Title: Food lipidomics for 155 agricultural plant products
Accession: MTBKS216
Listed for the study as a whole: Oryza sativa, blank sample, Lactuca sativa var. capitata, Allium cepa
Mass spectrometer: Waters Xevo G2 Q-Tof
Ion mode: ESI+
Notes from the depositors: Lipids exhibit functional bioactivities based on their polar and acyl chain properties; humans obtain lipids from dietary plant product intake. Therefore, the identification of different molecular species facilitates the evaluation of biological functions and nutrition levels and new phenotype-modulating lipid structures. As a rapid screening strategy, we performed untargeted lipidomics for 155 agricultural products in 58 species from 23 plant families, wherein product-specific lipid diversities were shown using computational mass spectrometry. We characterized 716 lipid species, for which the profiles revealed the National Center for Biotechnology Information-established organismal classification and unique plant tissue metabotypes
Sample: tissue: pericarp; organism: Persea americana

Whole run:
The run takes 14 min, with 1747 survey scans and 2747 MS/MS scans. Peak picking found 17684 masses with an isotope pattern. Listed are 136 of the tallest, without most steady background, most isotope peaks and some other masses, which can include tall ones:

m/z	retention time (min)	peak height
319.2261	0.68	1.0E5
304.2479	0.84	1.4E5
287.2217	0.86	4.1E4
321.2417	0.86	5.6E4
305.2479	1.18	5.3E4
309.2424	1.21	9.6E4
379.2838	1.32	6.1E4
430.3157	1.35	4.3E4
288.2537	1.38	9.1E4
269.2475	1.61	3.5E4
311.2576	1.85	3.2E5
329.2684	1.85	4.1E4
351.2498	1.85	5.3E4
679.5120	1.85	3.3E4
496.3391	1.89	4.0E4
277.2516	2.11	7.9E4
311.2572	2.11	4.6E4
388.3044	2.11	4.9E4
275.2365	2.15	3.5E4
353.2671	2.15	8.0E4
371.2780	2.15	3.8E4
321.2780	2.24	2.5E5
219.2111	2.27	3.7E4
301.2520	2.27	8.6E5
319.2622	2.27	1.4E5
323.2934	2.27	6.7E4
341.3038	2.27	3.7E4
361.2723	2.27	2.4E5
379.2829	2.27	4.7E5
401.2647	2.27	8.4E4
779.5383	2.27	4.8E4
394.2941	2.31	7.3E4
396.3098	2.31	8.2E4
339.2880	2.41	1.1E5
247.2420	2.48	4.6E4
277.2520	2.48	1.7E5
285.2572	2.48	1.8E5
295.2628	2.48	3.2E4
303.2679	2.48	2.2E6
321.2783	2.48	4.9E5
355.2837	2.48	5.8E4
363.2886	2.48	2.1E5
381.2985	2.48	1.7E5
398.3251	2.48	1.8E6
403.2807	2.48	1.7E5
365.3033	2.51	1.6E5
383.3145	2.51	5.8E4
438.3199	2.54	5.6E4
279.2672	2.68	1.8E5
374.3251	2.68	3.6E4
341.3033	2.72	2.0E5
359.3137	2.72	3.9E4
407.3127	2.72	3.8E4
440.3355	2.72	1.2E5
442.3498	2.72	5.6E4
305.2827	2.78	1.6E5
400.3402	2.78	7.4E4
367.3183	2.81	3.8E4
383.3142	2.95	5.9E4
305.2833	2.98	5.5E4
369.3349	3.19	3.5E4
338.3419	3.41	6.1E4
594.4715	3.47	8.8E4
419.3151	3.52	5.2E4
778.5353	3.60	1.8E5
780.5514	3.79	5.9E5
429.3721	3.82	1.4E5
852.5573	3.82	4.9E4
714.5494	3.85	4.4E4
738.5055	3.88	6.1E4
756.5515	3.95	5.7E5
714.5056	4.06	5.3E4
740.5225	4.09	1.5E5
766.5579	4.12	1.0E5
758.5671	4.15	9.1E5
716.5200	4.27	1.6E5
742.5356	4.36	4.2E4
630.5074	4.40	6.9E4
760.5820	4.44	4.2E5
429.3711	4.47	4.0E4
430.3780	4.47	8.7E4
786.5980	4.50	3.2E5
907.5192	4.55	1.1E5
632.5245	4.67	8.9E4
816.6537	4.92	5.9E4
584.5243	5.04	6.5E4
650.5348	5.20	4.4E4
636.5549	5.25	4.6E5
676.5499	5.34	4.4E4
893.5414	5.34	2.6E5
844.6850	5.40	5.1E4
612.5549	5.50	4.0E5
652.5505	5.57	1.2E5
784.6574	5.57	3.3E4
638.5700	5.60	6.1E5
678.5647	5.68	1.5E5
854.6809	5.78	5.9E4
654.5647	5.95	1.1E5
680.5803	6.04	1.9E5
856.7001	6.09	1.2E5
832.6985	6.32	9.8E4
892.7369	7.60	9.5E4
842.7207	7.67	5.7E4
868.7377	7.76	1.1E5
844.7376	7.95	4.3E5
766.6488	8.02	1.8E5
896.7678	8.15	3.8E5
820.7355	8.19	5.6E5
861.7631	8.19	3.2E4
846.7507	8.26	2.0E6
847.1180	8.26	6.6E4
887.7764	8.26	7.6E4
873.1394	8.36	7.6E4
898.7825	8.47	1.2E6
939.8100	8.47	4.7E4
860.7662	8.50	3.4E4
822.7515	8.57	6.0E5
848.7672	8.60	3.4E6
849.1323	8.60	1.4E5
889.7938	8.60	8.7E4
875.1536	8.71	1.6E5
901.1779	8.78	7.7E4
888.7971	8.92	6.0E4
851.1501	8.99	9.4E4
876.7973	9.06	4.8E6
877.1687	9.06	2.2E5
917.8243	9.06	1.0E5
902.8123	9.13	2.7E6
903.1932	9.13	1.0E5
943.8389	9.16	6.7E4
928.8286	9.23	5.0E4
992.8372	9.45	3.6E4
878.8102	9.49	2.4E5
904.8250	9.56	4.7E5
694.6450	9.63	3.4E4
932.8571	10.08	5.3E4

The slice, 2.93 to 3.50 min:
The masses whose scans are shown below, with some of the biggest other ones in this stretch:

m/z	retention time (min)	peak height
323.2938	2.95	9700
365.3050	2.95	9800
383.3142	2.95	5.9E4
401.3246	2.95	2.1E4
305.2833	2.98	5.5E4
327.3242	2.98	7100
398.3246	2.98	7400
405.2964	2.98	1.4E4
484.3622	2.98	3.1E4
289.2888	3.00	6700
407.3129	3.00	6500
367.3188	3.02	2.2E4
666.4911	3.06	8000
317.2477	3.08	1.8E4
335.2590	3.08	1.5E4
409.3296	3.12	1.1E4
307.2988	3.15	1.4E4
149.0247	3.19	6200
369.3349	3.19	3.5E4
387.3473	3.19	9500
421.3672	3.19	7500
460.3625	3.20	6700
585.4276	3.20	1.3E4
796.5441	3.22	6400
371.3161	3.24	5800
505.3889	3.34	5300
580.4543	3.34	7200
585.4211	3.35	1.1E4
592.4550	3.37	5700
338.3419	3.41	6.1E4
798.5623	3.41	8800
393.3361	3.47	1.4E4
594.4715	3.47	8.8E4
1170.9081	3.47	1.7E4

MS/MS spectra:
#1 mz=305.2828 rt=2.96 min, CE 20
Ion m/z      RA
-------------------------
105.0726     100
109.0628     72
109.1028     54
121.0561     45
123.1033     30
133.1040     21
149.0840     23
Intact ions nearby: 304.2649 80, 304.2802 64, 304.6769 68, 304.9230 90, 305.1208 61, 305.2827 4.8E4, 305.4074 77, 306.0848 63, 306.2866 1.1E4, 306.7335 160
Tentative composition C21H37O+. A better scan would help confirm this. Some main peaks are unassigned, so the spectrum may be mixed.

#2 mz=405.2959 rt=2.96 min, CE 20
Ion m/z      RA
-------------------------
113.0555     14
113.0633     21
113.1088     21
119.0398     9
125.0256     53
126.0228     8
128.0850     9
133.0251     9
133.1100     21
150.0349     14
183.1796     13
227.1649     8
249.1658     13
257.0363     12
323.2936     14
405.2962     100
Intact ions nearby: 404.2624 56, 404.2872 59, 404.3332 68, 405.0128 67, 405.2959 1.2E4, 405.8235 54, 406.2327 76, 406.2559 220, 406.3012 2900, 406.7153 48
Tentative composition C23H42NaO4+. This ion alone may not settle the call. Some main peaks are unassigned, so the spectrum may be mixed.

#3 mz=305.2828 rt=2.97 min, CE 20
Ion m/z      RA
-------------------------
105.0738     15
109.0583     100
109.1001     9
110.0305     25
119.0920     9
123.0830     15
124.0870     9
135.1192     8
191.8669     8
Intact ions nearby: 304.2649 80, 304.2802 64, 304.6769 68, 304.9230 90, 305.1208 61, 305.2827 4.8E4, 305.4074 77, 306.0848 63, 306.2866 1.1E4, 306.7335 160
Tentative composition C21H37O+. A better scan would help confirm this. Some main peaks are unassigned, so the spectrum may be mixed.

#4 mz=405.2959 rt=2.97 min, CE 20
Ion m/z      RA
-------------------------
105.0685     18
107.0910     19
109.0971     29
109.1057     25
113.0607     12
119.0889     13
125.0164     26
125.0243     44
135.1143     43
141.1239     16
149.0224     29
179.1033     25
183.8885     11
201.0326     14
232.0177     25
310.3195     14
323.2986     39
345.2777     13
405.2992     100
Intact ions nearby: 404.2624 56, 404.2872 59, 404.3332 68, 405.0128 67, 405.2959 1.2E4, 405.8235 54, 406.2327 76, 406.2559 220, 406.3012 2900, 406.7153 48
Tentative composition C23H42NaO4+. This ion alone may not settle the call.

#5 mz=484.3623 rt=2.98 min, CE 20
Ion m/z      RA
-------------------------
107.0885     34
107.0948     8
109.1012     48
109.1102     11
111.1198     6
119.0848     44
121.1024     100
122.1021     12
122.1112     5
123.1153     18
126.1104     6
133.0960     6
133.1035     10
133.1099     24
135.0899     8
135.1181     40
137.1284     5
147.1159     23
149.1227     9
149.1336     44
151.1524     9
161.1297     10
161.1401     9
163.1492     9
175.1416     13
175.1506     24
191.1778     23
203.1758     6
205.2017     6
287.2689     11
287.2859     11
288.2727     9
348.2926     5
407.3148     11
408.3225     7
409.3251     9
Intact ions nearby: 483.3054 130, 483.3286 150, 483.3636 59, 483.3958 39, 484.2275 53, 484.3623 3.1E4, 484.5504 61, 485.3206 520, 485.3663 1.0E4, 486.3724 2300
Tentative composition C27H50NO6+. A better scan would help confirm this.

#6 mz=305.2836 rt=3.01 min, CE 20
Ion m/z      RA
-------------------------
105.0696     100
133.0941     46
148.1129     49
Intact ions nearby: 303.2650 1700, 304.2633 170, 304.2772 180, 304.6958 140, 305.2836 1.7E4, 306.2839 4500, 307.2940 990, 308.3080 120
Tentative composition C21H37O+. May be an in-source fragment. Confidence 0.77.
Annotated peaks:
  m/z 105.0696 C8H9+

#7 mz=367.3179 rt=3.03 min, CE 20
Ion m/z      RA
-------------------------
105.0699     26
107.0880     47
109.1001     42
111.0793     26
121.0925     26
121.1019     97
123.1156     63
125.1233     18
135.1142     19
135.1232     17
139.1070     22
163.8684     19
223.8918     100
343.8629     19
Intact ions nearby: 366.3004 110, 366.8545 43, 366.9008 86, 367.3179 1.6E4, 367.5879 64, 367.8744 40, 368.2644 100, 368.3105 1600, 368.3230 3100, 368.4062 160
Tentative composition C23H43O3+. This ion alone may not settle the call. Some main peaks are unassigned, so the spectrum may be mixed.

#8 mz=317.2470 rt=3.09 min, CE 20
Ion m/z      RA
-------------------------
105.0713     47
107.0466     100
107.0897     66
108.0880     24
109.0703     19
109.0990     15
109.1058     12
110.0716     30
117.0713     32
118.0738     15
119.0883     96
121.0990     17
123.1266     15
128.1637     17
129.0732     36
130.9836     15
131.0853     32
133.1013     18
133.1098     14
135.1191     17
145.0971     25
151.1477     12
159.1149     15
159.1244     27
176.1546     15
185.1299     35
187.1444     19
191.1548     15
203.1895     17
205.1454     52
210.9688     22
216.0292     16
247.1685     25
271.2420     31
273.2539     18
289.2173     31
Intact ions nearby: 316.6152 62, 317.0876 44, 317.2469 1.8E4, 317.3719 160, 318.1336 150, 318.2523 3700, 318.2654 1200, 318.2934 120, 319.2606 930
Ion formula C21H33O2+; adduct and structure open. Some main peaks are unassigned, so the spectrum may be mixed.

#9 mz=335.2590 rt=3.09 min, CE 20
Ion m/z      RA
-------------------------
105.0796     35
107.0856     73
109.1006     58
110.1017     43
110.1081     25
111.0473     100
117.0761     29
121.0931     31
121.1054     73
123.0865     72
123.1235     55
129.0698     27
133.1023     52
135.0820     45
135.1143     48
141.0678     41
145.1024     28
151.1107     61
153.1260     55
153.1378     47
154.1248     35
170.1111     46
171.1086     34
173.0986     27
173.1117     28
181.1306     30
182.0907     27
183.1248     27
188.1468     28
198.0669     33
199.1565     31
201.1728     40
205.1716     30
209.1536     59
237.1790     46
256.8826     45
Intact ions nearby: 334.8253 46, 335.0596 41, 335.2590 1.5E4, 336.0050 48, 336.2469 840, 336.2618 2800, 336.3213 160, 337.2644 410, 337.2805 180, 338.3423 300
Tentative composition C21H35O3+. This ion alone may not settle the call. Some main peaks are unassigned, so the spectrum may be mixed.

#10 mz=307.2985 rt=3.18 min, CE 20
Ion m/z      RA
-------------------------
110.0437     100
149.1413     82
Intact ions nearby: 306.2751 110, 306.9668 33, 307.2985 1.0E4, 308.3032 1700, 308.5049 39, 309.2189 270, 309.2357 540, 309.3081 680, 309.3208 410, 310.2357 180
Tentative composition C21H39O+. May be an in-source fragment. Some main peaks are unassigned, so the spectrum may be mixed.

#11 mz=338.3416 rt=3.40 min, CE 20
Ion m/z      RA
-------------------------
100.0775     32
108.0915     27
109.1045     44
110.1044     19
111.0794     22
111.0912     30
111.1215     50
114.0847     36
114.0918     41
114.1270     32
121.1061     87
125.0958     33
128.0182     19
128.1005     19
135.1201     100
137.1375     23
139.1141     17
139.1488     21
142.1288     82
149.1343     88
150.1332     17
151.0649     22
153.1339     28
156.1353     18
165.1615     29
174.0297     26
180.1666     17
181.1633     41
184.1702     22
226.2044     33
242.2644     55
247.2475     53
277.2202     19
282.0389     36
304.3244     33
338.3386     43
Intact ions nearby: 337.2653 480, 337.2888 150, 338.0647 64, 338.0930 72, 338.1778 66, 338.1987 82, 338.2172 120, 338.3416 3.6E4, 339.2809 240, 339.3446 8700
Ion formula C22H44NO+; adduct and structure open. A better scan would help confirm this. Some main peaks are unassigned, so the spectrum may be mixed.

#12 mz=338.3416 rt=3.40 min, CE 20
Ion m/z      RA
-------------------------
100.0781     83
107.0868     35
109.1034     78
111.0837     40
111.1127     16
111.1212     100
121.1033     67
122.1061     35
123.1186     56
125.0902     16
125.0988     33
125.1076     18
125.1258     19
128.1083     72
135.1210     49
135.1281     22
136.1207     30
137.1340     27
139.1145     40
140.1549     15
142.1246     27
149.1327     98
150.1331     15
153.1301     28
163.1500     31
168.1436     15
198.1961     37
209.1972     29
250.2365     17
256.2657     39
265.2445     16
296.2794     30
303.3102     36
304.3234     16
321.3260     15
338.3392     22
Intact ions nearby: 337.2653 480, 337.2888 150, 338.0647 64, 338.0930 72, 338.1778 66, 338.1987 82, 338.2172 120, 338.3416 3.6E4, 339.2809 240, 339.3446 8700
Tentative composition C22H44NO+. Some main peaks are unassigned, so the spectrum may be mixed.

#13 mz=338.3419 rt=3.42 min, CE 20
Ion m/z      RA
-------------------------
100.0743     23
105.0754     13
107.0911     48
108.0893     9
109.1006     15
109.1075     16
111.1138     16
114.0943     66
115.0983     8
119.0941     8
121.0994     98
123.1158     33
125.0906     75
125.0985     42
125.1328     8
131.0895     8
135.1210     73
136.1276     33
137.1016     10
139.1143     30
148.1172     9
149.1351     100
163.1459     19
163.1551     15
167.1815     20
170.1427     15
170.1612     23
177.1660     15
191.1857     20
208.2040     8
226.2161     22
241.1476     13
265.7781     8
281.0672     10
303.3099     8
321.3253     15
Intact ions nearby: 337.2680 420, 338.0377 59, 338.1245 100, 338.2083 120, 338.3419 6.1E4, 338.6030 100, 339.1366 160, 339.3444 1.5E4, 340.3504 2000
Tentative composition C22H44NO+. Some main peaks are unassigned, so the spectrum may be mixed.

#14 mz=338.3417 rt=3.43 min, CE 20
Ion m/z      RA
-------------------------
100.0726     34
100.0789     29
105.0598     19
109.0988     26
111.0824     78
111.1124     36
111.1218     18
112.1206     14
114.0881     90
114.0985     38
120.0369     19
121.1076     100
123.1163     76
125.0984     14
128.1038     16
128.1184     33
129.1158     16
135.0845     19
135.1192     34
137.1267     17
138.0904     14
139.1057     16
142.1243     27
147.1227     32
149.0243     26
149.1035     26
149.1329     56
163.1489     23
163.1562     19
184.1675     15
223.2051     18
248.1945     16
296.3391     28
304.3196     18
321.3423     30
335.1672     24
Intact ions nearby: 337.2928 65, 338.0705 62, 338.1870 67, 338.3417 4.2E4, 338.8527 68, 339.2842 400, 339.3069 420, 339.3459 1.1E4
Small ions: 123.1163 C9H15+.

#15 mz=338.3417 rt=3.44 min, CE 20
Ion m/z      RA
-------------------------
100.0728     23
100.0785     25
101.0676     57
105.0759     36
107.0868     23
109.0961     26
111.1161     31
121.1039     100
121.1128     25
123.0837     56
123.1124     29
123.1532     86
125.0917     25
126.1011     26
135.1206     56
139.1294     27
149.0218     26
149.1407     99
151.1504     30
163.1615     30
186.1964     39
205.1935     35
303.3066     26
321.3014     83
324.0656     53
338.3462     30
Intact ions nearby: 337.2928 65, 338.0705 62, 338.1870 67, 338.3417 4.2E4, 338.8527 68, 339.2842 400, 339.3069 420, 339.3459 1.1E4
Tentative composition C22H44NO+. A better scan would help confirm this. Some main peaks are unassigned, so the spectrum may be mixed.

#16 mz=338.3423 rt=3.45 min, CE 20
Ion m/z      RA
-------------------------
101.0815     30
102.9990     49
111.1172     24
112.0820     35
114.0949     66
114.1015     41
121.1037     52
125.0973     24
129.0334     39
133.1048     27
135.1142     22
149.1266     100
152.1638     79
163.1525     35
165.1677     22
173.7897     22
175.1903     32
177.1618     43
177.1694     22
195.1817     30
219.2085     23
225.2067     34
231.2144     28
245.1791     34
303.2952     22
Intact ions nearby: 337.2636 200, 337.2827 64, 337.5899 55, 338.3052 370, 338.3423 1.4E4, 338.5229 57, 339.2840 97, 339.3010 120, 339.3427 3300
Tentative composition C22H44NO+. A better scan would help confirm this. Some main peaks are unassigned, so the spectrum may be mixed.

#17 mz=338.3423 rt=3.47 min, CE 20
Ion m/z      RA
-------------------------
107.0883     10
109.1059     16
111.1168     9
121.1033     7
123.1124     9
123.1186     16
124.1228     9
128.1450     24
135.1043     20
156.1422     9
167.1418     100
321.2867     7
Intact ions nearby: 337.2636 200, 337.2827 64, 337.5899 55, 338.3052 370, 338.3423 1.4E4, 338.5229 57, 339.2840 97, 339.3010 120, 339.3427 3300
Tentative composition C22H44NO+. A better scan would help confirm this.

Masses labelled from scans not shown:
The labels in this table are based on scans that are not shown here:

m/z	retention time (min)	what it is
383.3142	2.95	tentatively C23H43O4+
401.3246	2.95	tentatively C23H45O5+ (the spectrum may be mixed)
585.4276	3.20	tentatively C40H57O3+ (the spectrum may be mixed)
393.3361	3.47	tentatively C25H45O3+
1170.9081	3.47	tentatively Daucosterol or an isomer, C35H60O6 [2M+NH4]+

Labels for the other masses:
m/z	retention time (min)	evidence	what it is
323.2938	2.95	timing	probably an in-source fragment of the molecule that gives 405.2964 (tentatively C23H42NaO4+)
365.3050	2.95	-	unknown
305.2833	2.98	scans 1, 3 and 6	tentatively C21H37O+ (the spectrum may be mixed)
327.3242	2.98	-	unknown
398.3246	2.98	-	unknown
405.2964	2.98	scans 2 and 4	tentatively C23H42NaO4+ (the spectrum may be mixed)
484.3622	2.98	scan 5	tentatively C27H50NO6+
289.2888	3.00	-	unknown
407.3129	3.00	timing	probably an in-source fragment of the molecule that gives 484.3622 (tentatively C27H50NO6+)
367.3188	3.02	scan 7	tentatively C23H43O3+ (the spectrum may be mixed)
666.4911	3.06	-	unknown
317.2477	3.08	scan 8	probably C21H33O2+ (the spectrum may be mixed)
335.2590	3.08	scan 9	tentatively C21H35O3+ (the spectrum may be mixed)
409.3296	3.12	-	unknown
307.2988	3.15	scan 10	tentatively C21H39O+ (the spectrum may be mixed)
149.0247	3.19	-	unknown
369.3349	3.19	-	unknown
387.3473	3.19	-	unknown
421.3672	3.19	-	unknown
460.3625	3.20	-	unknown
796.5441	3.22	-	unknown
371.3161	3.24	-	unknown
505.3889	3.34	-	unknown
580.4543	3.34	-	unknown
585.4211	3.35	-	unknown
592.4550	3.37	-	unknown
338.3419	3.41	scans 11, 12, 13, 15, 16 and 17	probably C22H44NO+ (the spectrum may be mixed)
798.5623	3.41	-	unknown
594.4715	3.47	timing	probably [M+NH4]+ of the molecule that gives 1170.9081 (tentatively Daucosterol or an isomer)

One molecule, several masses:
- At 3.47 min, 2 masses probably come from one molecule, tentatively Daucosterol or an isomer (C35H60O6): 1170.9081 [2M+NH4]+ and 594.4715 [M+NH4]+.